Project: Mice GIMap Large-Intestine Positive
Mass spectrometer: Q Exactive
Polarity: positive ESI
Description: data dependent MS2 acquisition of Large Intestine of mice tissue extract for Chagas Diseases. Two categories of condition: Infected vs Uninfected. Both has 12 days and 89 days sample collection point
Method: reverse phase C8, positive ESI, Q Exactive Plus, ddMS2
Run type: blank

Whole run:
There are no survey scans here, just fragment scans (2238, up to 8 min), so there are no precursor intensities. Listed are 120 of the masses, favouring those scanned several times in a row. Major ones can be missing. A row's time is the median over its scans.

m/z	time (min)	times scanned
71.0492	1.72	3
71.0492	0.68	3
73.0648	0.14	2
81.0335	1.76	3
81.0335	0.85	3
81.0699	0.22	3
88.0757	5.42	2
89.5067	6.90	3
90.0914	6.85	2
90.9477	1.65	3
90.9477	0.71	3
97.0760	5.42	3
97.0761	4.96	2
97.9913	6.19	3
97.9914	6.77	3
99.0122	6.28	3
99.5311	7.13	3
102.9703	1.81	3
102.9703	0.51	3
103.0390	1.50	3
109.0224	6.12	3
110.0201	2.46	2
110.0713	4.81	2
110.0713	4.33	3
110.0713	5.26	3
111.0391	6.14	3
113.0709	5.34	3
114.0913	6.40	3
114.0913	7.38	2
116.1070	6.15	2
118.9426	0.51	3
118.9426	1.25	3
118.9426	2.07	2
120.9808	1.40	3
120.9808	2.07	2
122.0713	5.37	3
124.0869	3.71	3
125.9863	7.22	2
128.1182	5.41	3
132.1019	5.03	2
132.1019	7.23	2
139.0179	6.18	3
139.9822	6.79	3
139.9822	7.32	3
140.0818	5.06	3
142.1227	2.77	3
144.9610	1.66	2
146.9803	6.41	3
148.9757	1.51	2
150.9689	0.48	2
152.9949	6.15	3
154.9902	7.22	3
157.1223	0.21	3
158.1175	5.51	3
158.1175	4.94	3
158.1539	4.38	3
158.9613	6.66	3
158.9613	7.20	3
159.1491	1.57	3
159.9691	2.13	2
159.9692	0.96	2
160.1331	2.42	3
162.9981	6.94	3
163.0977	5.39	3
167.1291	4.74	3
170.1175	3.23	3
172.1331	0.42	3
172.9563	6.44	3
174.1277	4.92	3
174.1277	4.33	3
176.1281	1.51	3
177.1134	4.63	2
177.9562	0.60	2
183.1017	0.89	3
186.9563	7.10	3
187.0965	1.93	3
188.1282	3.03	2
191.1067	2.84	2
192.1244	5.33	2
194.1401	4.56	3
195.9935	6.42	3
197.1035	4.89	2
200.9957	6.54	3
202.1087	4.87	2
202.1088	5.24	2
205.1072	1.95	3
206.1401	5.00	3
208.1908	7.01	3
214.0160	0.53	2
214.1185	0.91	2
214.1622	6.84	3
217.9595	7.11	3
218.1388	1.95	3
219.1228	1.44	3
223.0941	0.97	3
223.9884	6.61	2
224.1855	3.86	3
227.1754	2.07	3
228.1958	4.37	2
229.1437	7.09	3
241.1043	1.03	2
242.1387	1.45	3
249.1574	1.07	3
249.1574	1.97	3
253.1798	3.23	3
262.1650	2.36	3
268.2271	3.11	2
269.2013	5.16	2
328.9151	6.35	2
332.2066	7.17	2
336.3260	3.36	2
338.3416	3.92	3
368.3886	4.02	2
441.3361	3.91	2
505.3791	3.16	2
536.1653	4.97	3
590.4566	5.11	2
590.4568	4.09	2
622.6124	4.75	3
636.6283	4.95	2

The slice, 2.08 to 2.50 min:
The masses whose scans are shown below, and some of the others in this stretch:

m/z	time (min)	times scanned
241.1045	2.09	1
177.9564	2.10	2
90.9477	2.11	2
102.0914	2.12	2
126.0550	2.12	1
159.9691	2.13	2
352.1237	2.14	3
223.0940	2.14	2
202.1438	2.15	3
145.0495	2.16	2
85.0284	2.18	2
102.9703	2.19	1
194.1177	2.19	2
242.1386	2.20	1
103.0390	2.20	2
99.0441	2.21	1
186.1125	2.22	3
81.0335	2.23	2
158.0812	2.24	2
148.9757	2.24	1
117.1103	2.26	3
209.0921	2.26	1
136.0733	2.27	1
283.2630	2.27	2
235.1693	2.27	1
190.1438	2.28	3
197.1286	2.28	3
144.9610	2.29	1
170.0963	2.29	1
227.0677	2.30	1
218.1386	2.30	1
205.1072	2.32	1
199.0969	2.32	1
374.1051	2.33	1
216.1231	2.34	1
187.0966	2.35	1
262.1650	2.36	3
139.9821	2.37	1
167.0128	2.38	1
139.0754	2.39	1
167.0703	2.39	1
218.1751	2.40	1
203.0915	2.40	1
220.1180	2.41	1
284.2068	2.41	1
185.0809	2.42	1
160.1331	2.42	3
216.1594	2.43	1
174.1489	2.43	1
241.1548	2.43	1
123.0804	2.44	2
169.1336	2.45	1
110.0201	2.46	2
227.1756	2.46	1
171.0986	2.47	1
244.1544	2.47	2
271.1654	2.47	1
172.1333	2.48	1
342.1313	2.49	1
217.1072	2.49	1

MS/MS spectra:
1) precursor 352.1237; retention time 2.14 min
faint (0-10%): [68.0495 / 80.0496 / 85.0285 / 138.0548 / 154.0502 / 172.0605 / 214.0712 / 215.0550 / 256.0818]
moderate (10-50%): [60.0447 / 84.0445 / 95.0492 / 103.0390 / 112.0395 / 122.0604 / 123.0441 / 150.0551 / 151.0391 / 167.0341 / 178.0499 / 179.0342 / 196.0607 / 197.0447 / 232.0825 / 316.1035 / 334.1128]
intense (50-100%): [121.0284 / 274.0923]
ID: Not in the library, but it fragments like Aceneuramic acid (CC(=O)NC(C(O)CC(=O)C(=O)O)C(O)C(O)C(O)CO) offset by +42.0106 = +C2H2O. So [M+H]+ of C13H21NO10. The scaffold is a hypothesis.
Fragment ions:
334.1128 C13H20NO9+ (loss of H2O)
316.1035 C13H18NO8+ (loss of 2 H2O)
274.0923 C11H16NO7+ (loss of C2H6O3)
256.0818 C11H14NO6+
232.0825 C9H14NO6+ (loss of C4H8O4)
215.0550 C9H11O6+ (loss of C4H11NO4)
214.0712 C9H12NO5+ (loss of C4H10O5)
179.0342 C9H7O4+
178.0499 C9H8NO3+
172.0605 C7H10NO4+ (loss of C6H12O6)
167.0341 C8H7O4+
154.0502 C7H8NO3+ (loss of C6H14O7)
151.0391 C8H7O3+
150.0551 C8H8NO2+
138.0548 C7H8NO2+
123.0441 C7H7O2+
122.0604 C7H8NO+
121.0284 C7H5O2+
112.0395 C5H6NO2+
103.0390 C4H7O3+
95.0492 C6H7O+
85.0285 C4H5O2+
84.0445 C4H6NO+
80.0496 C5H6N+
68.0495 C4H6N+
60.0447 C2H6NO+

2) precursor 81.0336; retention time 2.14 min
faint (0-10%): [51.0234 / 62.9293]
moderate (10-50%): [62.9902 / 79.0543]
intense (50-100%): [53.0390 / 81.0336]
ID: Composition C5H5O+; not identified further. Estimated probability 0.97.
Fragment ions:
81.0336 C5H5O+ (precursor)
53.0390 C4H5+ (loss of CO)
51.0234 C4H3+ (loss of CH2O)

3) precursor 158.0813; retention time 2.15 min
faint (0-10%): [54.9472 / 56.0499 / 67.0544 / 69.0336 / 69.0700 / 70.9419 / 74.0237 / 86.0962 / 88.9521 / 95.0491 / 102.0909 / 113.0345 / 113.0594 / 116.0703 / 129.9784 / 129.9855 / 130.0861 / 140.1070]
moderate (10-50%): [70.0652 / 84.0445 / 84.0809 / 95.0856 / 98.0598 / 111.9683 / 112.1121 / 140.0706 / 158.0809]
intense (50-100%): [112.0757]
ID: Composition C7H12NO3+; not identified further. Estimated probability 1.00.
Fragment ions:
158.0809 C7H12NO3+ (precursor)
140.0706 C7H10NO2+ (loss of H2O)
130.0861 C6H12NO2+ (loss of CO)
116.0703 C5H10NO2+ (loss of C2H2O)
113.0594 C6H9O2+ (loss of CH3NO)
112.0757 C6H10NO+ (loss of CH2O2)
98.0598 C5H8NO+ (loss of C2H4O2)
95.0491 C6H7O+ (loss of CH5NO2)
86.0962 C5H12N+ (loss of C2O3)
84.0809 C5H10N+ (loss of C2H2O3)
84.0445 C4H6NO+ (loss of C3H6O2)
74.0237 C2H4NO2+ (loss of C5H8O)
70.0652 C4H8N+ (loss of C3H4O3)
69.0700 C5H9+ (loss of C2H3NO3)
69.0336 C4H5O+ (loss of C3H7NO2)
67.0544 C5H7+ (loss of C2H5NO3)
56.0499 C3H6N+ (loss of C4H6O3)

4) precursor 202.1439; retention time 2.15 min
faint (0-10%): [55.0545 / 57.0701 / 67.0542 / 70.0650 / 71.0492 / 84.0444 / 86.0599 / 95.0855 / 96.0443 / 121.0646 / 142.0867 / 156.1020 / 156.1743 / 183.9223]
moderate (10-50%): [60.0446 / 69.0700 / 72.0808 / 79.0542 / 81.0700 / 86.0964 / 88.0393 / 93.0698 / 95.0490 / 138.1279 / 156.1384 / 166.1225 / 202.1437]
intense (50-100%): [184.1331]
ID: Composition C10H20NO3+; not identified further. Estimated probability 0.99.
Fragment ions:
202.1437 C10H20NO3+ (precursor)
184.1331 C10H18NO2+ (loss of H2O)
166.1225 C10H16NO+ (loss of 2 H2O)
156.1384 C9H18NO+ (loss of CH2O2)
156.1020 C8H14NO2+ (loss of C2H6O)
142.0867 C7H12NO2+ (loss of C3H8O)
138.1279 C9H16N+ (loss of CH2O2 + H2O)
121.0646 C8H9O+
96.0443 C5H6NO+
95.0855 C7H11+ (loss of C3H9NO3)
95.0490 C6H7O+
93.0698 C7H9+
88.0393 C3H6NO2+ (loss of C7H14O)
86.0964 C5H12N+ (loss of C5H8O3)
86.0599 C4H8NO+ (loss of C6H12O2)
84.0444 C4H6NO+ (loss of C6H14O2)
81.0700 C6H9+ (loss of C4H11NO3)
79.0542 C6H7+
72.0808 C4H10N+ (loss of C6H10O3)
71.0492 C4H7O+ (loss of C6H13NO2)
70.0650 C4H8N+ (loss of C6H12O3)
69.0700 C5H9+ (loss of C5H11NO3)
67.0542 C5H7+ (loss of C5H13NO3)
60.0446 C2H6NO+ (loss of C8H14O2)
57.0701 C4H9+ (loss of C6H11NO3)
55.0545 C4H7+ (loss of C6H13NO3)

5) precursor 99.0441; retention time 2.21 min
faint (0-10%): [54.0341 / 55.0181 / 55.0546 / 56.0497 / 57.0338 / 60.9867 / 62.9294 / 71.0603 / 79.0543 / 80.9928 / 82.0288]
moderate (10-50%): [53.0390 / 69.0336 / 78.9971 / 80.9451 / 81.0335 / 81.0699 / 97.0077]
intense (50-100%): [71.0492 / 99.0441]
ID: Composition C5H7O2+; not identified further. Estimated probability 0.98.
Fragment ions:
99.0441 C5H7O2+ (precursor)
81.0335 C5H5O+ (loss of H2O)
71.0492 C4H7O+ (loss of CO)
69.0336 C4H5O+ (loss of CH2O)
57.0338 C3H5O+ (loss of C2H2O)
55.0546 C4H7+ (loss of CO2)
55.0181 C3H3O+ (loss of C2H4O)
53.0390 C4H5+ (loss of CH2O2)

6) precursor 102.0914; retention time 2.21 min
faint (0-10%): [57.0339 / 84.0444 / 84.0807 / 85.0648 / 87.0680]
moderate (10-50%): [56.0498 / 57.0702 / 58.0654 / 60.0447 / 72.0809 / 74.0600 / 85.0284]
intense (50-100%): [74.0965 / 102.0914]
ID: Composition C5H12NO+; not identified further. Estimated probability 1.00.
Fragment ions:
102.0914 C5H12NO+ (precursor)
84.0807 C5H10N+ (loss of H2O)
74.0965 C4H12N+ (loss of CO)
74.0600 C3H8NO+ (loss of C2H4)
72.0809 C4H10N+ (loss of CH2O)
60.0447 C2H6NO+ (loss of C3H6)
58.0654 C3H8N+ (loss of C2H4O)
57.0702 C4H9+ (loss of CH3NO)
57.0339 C3H5O+ (loss of C2H7N)
56.0498 C3H6N+ (loss of C2H6O)

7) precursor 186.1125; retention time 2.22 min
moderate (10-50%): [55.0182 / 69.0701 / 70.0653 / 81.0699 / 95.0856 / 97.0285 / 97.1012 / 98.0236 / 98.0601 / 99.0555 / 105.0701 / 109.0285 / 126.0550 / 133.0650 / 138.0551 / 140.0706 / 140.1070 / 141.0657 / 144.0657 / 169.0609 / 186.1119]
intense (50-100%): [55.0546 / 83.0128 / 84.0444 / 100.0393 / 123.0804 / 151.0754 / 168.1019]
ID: Composition C9H16NO3+; not identified further. Estimated probability 0.99.
Fragment ions:
186.1119 C9H16NO3+ (precursor)
168.1019 C9H14NO2+ (loss of H2O)
151.0754 C9H11O2+ (loss of H2O + NH3)
144.0657 C6H10NO3+ (loss of C3H6)
140.1070 C8H14NO+ (loss of CH2O2)
140.0706 C7H10NO2+ (loss of C2H6O)
138.0551 C7H8NO2+
133.0650 C9H9O+ (loss of 2 H2O + NH3)
126.0550 C6H8NO2+ (loss of C3H8O)
123.0804 C8H11O+ (loss of CH5NO2)
109.0285 C6H5O2+
105.0701 C8H9+
100.0393 C4H6NO2+ (loss of C5H10O)
98.0601 C5H8NO+ (loss of C4H8O2)
98.0236 C4H4NO2+ (loss of C5H12O)
97.1012 C7H13+ (loss of C2H3NO3)
97.0285 C5H5O2+ (loss of C4H11NO)
95.0856 C7H11+ (loss of C2H5NO3)
84.0444 C4H6NO+ (loss of C5H10O2)
83.0128 C4H3O2+ (loss of C5H13NO)
81.0699 C6H9+ (loss of C3H7NO3)
70.0653 C4H8N+ (loss of C5H8O3)
69.0701 C5H9+ (loss of C4H7NO3)
55.0546 C4H7+ (loss of C5H9NO3)
55.0182 C3H3O+ (loss of C6H13NO2)

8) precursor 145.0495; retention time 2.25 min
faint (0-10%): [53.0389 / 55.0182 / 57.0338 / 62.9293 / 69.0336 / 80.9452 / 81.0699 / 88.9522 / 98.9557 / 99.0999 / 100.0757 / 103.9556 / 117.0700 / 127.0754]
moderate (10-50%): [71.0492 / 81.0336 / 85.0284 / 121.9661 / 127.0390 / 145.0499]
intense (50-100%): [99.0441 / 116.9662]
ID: Composition C6H9O4+; not identified further. Estimated probability 1.00.
Fragment ions:
145.0499 C6H9O4+ (precursor)
127.0390 C6H7O3+ (loss of H2O)
99.0441 C5H7O2+ (loss of CH2O2)
85.0284 C4H5O2+ (loss of C2H4O2)
81.0336 C5H5O+ (loss of CH2O2 + H2O)
71.0492 C4H7O+ (loss of C2H2O3)
69.0336 C4H5O+ (loss of C2H4O3)
57.0338 C3H5O+ (loss of C3H4O3)
53.0389 C4H5+ (loss of C2H4O4)

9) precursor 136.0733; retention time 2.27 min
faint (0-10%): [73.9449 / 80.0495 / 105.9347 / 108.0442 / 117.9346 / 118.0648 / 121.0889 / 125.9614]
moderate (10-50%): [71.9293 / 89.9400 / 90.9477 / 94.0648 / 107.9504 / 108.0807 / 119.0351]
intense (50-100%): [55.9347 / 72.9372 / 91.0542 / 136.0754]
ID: Composition C8H10NO+; not identified further.

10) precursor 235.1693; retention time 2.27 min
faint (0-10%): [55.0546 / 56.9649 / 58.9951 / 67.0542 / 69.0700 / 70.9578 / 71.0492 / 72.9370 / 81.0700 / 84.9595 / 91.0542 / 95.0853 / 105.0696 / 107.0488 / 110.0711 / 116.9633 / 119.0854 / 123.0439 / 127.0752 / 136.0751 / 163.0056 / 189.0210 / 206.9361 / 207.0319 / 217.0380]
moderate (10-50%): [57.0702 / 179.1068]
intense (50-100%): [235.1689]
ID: Composition C15H23O2+; not identified further. Estimated probability 1.00.
Fragment ions:
235.1689 C15H23O2+ (precursor)
179.1068 C11H15O2+ (loss of C4H8)
127.0752 C7H11O2+ (loss of C8H12)
123.0439 C7H7O2+ (loss of C8H16)
119.0854 C9H11+ (loss of C6H12O2)
107.0488 C7H7O+ (loss of C8H16O)
105.0696 C8H9+ (loss of C7H14O2)
95.0853 C7H11+ (loss of C8H12O2)
91.0542 C7H7+ (loss of C8H16O2)
81.0700 C6H9+ (loss of C9H14O2)
71.0492 C4H7O+ (loss of C11H16O)
69.0700 C5H9+ (loss of C10H14O2)
67.0542 C5H7+ (loss of C10H16O2)
57.0702 C4H9+ (loss of C11H14O2)
55.0546 C4H7+ (loss of C11H16O2)

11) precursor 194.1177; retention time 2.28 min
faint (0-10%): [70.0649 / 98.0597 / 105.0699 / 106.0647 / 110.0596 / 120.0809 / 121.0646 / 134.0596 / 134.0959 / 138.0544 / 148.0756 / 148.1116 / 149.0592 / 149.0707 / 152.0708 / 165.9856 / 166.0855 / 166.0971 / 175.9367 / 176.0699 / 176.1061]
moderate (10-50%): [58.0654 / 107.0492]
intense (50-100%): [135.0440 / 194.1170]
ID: Composition C11H16NO2+; not identified further. Estimated probability 1.00.
Fragment ions:
194.1170 C11H16NO2+ (precursor)
176.1061 C11H14NO+ (loss of H2O)
166.0855 C9H12NO2+ (loss of C2H4)
152.0708 C8H10NO2+ (loss of C3H6)
149.0592 C9H9O2+ (loss of C2H7N)
148.1116 C10H14N+ (loss of CH2O2)
148.0756 C9H10NO+ (loss of C2H6O)
138.0544 C7H8NO2+ (loss of C4H8)
135.0440 C8H7O2+ (loss of C3H9N)
134.0596 C8H8NO+ (loss of C3H8O)
121.0646 C8H9O+ (loss of C3H7NO)
120.0809 C8H10N+ (loss of C3H6O2)
110.0596 C6H8NO+ (loss of C5H8O)
107.0492 C7H7O+ (loss of C4H9NO)
106.0647 C7H8N+ (loss of C4H8O2)
98.0597 C5H8NO+ (loss of C6H8O)
70.0649 C4H8N+ (loss of C7H8O2)
58.0654 C3H8N+ (loss of C8H8O2)

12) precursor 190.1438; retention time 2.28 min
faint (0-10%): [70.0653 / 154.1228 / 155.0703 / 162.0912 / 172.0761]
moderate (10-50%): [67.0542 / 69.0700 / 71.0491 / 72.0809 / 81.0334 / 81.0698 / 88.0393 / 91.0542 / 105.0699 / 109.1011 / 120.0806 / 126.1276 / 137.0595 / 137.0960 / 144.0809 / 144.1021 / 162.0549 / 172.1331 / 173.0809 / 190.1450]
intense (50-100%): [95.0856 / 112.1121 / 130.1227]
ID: Composition C9H20NO3+; not identified further. Estimated probability 1.00. Class: Carboxylic acids and derivatives.
Fragment ions:
190.1450 C9H20NO3+ (precursor)
172.1331 C9H18NO2+ (loss of H2O)
154.1228 C9H16NO+ (loss of 2 H2O)
144.1021 C7H14NO2+ (loss of C2H6O)
137.0960 C9H13O+ (loss of 2 H2O + NH3)
130.1227 C7H16NO+ (loss of C2H4O2)
126.1276 C8H16N+ (loss of CH2O2 + H2O)
120.0806 C8H10N+
112.1121 C7H14N+ (loss of C2H6O3)
109.1011 C8H13+
105.0699 C8H9+
95.0856 C7H11+
91.0542 C7H7+
88.0393 C3H6NO2+ (loss of C6H14O)
81.0698 C6H9+
81.0334 C5H5O+
72.0809 C4H10N+ (loss of C5H10O3)
71.0491 C4H7O+ (loss of C5H13NO2)
70.0653 C4H8N+ (loss of C5H12O3)
69.0700 C5H9+ (loss of C4H11NO3)
67.0542 C5H7+

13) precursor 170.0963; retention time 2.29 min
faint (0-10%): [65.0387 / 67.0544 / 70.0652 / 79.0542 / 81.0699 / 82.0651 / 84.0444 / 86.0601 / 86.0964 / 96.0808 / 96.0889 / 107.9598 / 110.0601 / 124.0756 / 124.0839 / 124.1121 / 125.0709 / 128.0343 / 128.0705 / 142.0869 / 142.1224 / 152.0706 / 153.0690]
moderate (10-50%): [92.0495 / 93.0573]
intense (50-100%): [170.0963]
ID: Composition C12H12N+; not identified further. Estimated probability 1.00. Class: Benzene and substituted derivatives.
Fragment ions:
170.0963 C12H12N+ (precursor)
153.0690 C12H9+ (loss of NH3)
93.0573 C6H7N+•
92.0495 C6H6N+ (loss of C6H6)
82.0651 C5H8N+ (loss of C7H4)
81.0699 C6H9+ (loss of C6H3N)
79.0542 C6H7+ (loss of C6H5N)
70.0652 C4H8N+ (loss of C8H4)
65.0387 C5H5+ (loss of C7H7N)

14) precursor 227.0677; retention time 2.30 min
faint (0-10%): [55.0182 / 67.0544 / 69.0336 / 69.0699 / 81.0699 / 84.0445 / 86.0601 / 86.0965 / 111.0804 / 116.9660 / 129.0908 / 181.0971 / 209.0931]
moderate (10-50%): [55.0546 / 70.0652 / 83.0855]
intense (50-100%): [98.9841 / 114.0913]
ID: Low-mass fragments fit 83.0855 C6H11+, 70.0652 C4H8N+, 69.0699 C5H9+, 55.0546 C4H7+.

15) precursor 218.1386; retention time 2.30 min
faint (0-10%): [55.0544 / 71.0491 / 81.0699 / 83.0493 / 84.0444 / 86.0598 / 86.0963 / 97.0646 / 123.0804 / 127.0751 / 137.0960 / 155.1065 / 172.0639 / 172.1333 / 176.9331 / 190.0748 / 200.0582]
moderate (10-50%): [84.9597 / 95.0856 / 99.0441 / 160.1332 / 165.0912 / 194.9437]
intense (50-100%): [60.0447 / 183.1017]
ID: Composition C10H20NO4+; not identified further. Estimated probability 0.99.
Fragment ions:
183.1017 C10H15O3+ (loss of H2O + NH3)
172.1333 C9H18NO2+ (loss of CH2O2)
165.0912 C10H13O2+ (loss of 2 H2O + NH3)
160.1332 C8H18NO2+ (loss of C2H2O2)
155.1065 C9H15O2+ (loss of CH5NO2)
137.0960 C9H13O+
127.0751 C7H11O2+ (loss of C3H9NO2)
123.0804 C8H11O+
99.0441 C5H7O2+ (loss of C5H13NO2)
97.0646 C6H9O+ (loss of C4H11NO3)
95.0856 C7H11+ (loss of C3H9NO4)
83.0493 C5H7O+ (loss of C5H13NO3)
81.0699 C6H9+ (loss of C4H11NO4)
71.0491 C4H7O+ (loss of C6H13NO3)
55.0544 C4H7+ (loss of C6H13NO4)

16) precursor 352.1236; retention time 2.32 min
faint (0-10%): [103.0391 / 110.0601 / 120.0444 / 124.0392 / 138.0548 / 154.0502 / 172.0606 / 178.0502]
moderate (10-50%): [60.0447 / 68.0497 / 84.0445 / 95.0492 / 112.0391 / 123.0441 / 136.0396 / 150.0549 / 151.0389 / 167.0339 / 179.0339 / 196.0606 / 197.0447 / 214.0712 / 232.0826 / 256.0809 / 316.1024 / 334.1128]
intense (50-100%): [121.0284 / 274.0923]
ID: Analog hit: Aceneuramic acid | CC(=O)NC(C(O)CC(=O)C(=O)O)C(O)C(O)C(O)CO | [M+H]+ | delta +42.0106 | +C2H2O. Formula C13H21NO10, [M+H]+. Reads as an acetyl group added.
Fragment ions:
334.1128 C13H20NO9+ (loss of H2O)
316.1024 C13H18NO8+ (loss of 2 H2O)
274.0923 C11H16NO7+ (loss of C2H6O3)
256.0809 C11H14NO6+
232.0826 C9H14NO6+ (loss of C4H8O4)
214.0712 C9H12NO5+ (loss of C4H10O5)
179.0339 C9H7O4+
178.0502 C9H8NO3+
172.0606 C7H10NO4+ (loss of C6H12O6)
167.0339 C8H7O4+
154.0502 C7H8NO3+ (loss of C6H14O7)
151.0389 C8H7O3+
150.0549 C8H8NO2+
138.0548 C7H8NO2+
136.0396 C7H6NO2+
123.0441 C7H7O2+
121.0284 C7H5O2+
120.0444 C7H6NO+
112.0391 C5H6NO2+
110.0601 C6H8NO+
103.0391 C4H7O3+
95.0492 C6H7O+
84.0445 C4H6NO+
68.0497 C4H6N+
60.0447 C2H6NO+

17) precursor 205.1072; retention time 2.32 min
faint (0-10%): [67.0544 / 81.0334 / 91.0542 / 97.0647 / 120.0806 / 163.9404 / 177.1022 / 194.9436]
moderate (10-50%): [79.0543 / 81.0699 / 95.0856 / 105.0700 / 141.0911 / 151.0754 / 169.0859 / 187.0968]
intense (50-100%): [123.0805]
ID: Ion C9H17O5+, likely [M+H]+ of C9H16O5; structure open. Estimated probability 0.97.
Chance of each structure for C9H16O5 [M+H]+:
0.15 4-hydroxynonanedioic acid, O=C(O)CCCCC(O)CCC(=O)O
0.08 3-hydroxynonanedioic acid, O=C(O)CCCCCC(O)CC(=O)O (in silico)
0.07 2-hydroxynonanedioic acid, O=C(O)CCCCCCC(O)C(=O)O
0.70 not listed
Fragment ions:
187.0968 C9H15O4+ (loss of H2O)
169.0859 C9H13O3+ (loss of 2 H2O)
151.0754 C9H11O2+ (loss of 3 H2O)
141.0911 C8H13O2+ (loss of CH2O2 + H2O)
123.0805 C8H11O+
105.0700 C8H9+
95.0856 C7H11+ (loss of C2H6O5)
81.0699 C6H9+ (loss of C3H8O5)
79.0543 C6H7+
67.0544 C5H7+ (loss of C4H10O5)

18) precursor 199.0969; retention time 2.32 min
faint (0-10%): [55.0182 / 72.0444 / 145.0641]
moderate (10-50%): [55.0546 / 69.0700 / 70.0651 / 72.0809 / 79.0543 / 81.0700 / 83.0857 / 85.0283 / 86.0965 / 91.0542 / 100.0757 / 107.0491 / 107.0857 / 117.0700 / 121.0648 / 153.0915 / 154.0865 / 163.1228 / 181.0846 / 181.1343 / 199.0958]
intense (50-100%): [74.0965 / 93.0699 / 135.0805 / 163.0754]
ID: Losses from the precursor: 2 H2O to 163.0754, CH2O2 to 153.0915, CH2O2 + H2O to 135.0805. Low-mass fragments fit 154.0865 C8H12NO2+, 153.0915 C9H13O2+, 135.0805 C9H11O+, 121.0648 C8H9O+, 107.0857 C8H11+, 107.0491 C7H7O+, 93.0699 C7H9+, 91.0542 C7H7+, 85.0283 C4H5O2+, 83.0857 C6H11+, 81.0700 C6H9+, 79.0543 C6H7+, 70.0651 C4H8N+, 69.0700 C5H9+, 55.0546 C4H7+, 55.0182 C3H3O+.

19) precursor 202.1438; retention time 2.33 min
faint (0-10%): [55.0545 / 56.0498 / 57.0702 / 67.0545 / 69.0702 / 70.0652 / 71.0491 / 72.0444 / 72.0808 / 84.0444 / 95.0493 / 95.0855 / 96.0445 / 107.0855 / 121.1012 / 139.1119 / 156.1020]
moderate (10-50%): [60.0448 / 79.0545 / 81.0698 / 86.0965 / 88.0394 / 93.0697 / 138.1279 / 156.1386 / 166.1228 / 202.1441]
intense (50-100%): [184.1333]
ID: Composition C10H20NO3+; not identified further. Estimated probability 1.00.
Fragment ions:
202.1441 C10H20NO3+ (precursor)
184.1333 C10H18NO2+ (loss of H2O)
166.1228 C10H16NO+ (loss of 2 H2O)
156.1386 C9H18NO+ (loss of CH2O2)
156.1020 C8H14NO2+ (loss of C2H6O)
139.1119 C9H15O+ (loss of CH5NO2)
138.1279 C9H16N+ (loss of CH2O2 + H2O)
121.1012 C9H13+
107.0855 C8H11+
96.0445 C5H6NO+
95.0855 C7H11+ (loss of C3H9NO3)
95.0493 C6H7O+
93.0697 C7H9+
88.0394 C3H6NO2+ (loss of C7H14O)
86.0965 C5H12N+ (loss of C5H8O3)
84.0444 C4H6NO+ (loss of C6H14O2)
81.0698 C6H9+ (loss of C4H11NO3)
79.0545 C6H7+
72.0808 C4H10N+ (loss of C6H10O3)
72.0444 C3H6NO+ (loss of C7H14O2)
71.0491 C4H7O+ (loss of C6H13NO2)
70.0652 C4H8N+ (loss of C6H12O3)
69.0702 C5H9+ (loss of C5H11NO3)
67.0545 C5H7+ (loss of C5H13NO3)
60.0448 C2H6NO+ (loss of C8H14O2)
57.0702 C4H9+ (loss of C6H11NO3)
56.0498 C3H6N+ (loss of C7H14O3)
55.0545 C4H7+ (loss of C6H13NO3)

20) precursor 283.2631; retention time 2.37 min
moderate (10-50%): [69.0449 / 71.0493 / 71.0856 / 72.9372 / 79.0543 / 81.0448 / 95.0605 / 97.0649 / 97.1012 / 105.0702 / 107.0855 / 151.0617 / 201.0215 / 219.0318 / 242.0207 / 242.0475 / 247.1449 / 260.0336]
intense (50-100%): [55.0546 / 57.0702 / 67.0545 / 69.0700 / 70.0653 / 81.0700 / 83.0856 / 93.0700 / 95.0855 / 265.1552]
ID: Low-mass fragments fit 97.1012 C7H13+, 97.0649 C6H9O+, 95.0855 C7H11+, 83.0856 C6H11+, 81.0700 C6H9+, 81.0448 C4H5N2+, 79.0543 C6H7+, 71.0856 C5H11+, 71.0493 C4H7O+, 70.0653 C4H8N+, 69.0700 C5H9+, 69.0449 C3H5N2+, 67.0545 C5H7+, 57.0702 C4H9+, 55.0546 C4H7+.

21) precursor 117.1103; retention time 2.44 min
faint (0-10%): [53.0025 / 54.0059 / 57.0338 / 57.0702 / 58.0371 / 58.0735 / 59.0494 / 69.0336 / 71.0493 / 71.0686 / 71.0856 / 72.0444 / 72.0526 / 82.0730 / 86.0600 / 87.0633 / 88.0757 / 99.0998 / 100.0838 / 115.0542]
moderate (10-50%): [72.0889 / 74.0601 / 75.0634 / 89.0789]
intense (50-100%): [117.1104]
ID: Losses from the precursor: NH3 to 100.0838, C2H4 to 89.0789, C3H6 to 75.0634, CH3NO to 72.0889.

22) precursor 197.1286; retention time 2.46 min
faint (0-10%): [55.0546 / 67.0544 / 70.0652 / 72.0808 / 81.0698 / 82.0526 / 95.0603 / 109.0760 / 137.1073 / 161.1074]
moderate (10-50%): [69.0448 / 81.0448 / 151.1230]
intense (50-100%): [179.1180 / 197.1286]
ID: Composition C10H17N2O2+; not identified further. Estimated probability 0.99.
Fragment ions:
197.1286 C10H17N2O2+ (precursor)
179.1180 C10H15N2O+ (loss of H2O)
161.1074 C10H13N2+ (loss of 2 H2O)
151.1230 C9H15N2+ (loss of CH2O2)
137.1073 C8H13N2+ (loss of C2H4O2)
95.0603 C5H7N2+ (loss of C5H10O2)
81.0448 C4H5N2+ (loss of C6H12O2)
72.0808 C4H10N+ (loss of C6H7NO2)
70.0652 C4H8N+ (loss of C6H9NO2)
69.0448 C3H5N2+ (loss of C7H12O2)
55.0546 C4H7+ (loss of C6H10N2O2)

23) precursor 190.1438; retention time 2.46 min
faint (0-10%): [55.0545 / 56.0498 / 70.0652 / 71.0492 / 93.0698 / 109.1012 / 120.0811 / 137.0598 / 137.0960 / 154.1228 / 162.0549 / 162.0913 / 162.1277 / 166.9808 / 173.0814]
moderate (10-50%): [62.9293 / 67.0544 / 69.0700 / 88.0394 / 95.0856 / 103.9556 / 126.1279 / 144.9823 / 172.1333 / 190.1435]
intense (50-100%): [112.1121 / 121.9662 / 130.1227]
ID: Ion C9H20NO3+, likely [M+H]+ of C9H19NO3; structure open. Estimated probability 0.92. Class: Carboxylic acids and derivatives.
Chance of each structure for C9H19NO3 [M+H]+:
0.19 CCCCCC(O)C(N)CC(=O)O (in silico)
0.03 CCCCC(O)CC(N)CC(=O)O (in silico)
0.78 not listed
Fragment ions:
190.1435 C9H20NO3+ (precursor)
172.1333 C9H18NO2+ (loss of H2O)
154.1228 C9H16NO+ (loss of 2 H2O)
137.0960 C9H13O+ (loss of 2 H2O + NH3)
130.1227 C7H16NO+ (loss of C2H4O2)
126.1279 C8H16N+ (loss of CH2O2 + H2O)
120.0811 C8H10N+
112.1121 C7H14N+ (loss of C2H6O3)
109.1012 C8H13+
95.0856 C7H11+
93.0698 C7H9+
88.0394 C3H6NO2+ (loss of C6H14O)
71.0492 C4H7O+ (loss of C5H13NO2)
70.0652 C4H8N+ (loss of C5H12O3)
69.0700 C5H9+ (loss of C4H11NO3)
67.0544 C5H7+
56.0498 C3H6N+ (loss of C6H14O3)
55.0545 C4H7+ (loss of C5H13NO3)

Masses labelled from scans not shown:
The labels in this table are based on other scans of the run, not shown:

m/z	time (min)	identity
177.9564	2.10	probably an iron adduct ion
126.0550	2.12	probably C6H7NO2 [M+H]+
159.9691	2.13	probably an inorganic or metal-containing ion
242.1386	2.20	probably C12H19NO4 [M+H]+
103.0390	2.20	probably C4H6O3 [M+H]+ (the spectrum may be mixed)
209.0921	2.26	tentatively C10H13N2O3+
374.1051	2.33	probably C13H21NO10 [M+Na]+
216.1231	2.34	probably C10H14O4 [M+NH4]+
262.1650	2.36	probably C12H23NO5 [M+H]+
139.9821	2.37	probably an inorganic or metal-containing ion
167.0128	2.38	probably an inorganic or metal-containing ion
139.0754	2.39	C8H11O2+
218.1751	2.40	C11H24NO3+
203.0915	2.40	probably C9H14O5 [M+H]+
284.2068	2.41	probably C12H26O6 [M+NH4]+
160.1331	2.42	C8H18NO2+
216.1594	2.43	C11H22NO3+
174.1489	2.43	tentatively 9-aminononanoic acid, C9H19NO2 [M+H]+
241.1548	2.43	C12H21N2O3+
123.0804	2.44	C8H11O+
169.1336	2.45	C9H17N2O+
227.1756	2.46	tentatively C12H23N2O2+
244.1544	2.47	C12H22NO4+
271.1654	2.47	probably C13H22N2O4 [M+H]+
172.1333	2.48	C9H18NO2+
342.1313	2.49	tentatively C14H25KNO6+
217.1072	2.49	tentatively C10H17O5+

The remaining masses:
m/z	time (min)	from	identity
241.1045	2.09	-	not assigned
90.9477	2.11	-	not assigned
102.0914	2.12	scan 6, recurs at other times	C5H12NO+ (perhaps background, or a peak's tail)
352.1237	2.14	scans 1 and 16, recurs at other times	probably C13H21NO10 [M+H]+ (perhaps background, or a peak's tail)
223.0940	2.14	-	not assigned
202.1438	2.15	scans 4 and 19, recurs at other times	C10H20NO3+ (perhaps background, or a peak's tail)
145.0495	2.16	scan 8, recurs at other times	C6H9O4+ (perhaps background, or a peak's tail)
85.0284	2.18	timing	probably [M+H-H2O]+ of the molecule that gives 103.0390 (C4H6O3)
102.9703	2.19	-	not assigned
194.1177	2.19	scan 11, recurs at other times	C11H16NO2+ (perhaps background, or a peak's tail)
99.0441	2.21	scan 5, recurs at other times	C5H7O2+ (perhaps background, or a peak's tail)
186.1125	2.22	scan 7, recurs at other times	C9H16NO3+ (perhaps background, or a peak's tail)
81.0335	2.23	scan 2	C5H5O+
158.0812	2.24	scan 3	C7H12NO3+
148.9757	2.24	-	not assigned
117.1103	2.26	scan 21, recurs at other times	not assigned (perhaps background, or a peak's tail)
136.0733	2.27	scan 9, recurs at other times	probably C8H10NO+ (perhaps background, or a peak's tail)
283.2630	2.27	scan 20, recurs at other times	not assigned (perhaps background, or a peak's tail)
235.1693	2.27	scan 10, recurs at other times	C15H23O2+ (perhaps background, or a peak's tail)
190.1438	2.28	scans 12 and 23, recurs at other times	probably C9H19NO3 [M+H]+ (perhaps background, or a peak's tail)
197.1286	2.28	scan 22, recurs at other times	C10H17N2O2+ (perhaps background, or a peak's tail)
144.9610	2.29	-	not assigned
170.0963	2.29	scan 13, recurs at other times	C12H12N+ (perhaps background, or a peak's tail)
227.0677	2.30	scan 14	not assigned
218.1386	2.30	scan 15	C10H20NO4+
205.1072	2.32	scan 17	probably C9H16O5 [M+H]+
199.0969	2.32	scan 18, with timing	probably [M+H]+ of the molecule that gives 216.1231 (C10H14O4)
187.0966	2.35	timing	probably [M+H-H2O]+ of the molecule that gives 205.1072 (C9H16O5)
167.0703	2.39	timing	probably [M+H-2H2O]+ of the molecule that gives 203.0915 (C9H14O5)
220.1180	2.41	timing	probably [M+NH4]+ of the molecule that gives 203.0915 (C9H14O5)
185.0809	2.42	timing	probably [M+H-H2O]+ of the molecule that gives 203.0915 (C9H14O5)
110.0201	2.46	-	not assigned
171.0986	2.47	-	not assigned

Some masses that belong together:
- At 2.20 min, 2 masses probably come from one molecule, C4H6O3: 103.0390 [M+H]+ and 85.0284 [M+H-H2O]+.
- At 2.32 min, 2 masses probably come from one molecule, C9H16O5: 205.1072 [M+H]+ and 187.0966 [M+H-H2O]+.
- At 2.34 min, 2 masses probably come from one molecule, C10H14O4: 216.1231 [M+NH4]+ and 199.0969 [M+H]+.
- At 2.40 min, 4 masses probably come from one molecule, C9H14O5: 203.0915 [M+H]+, 220.1180 [M+NH4]+, 185.0809 [M+H-H2O]+ and 167.0703 [M+H-2H2O]+.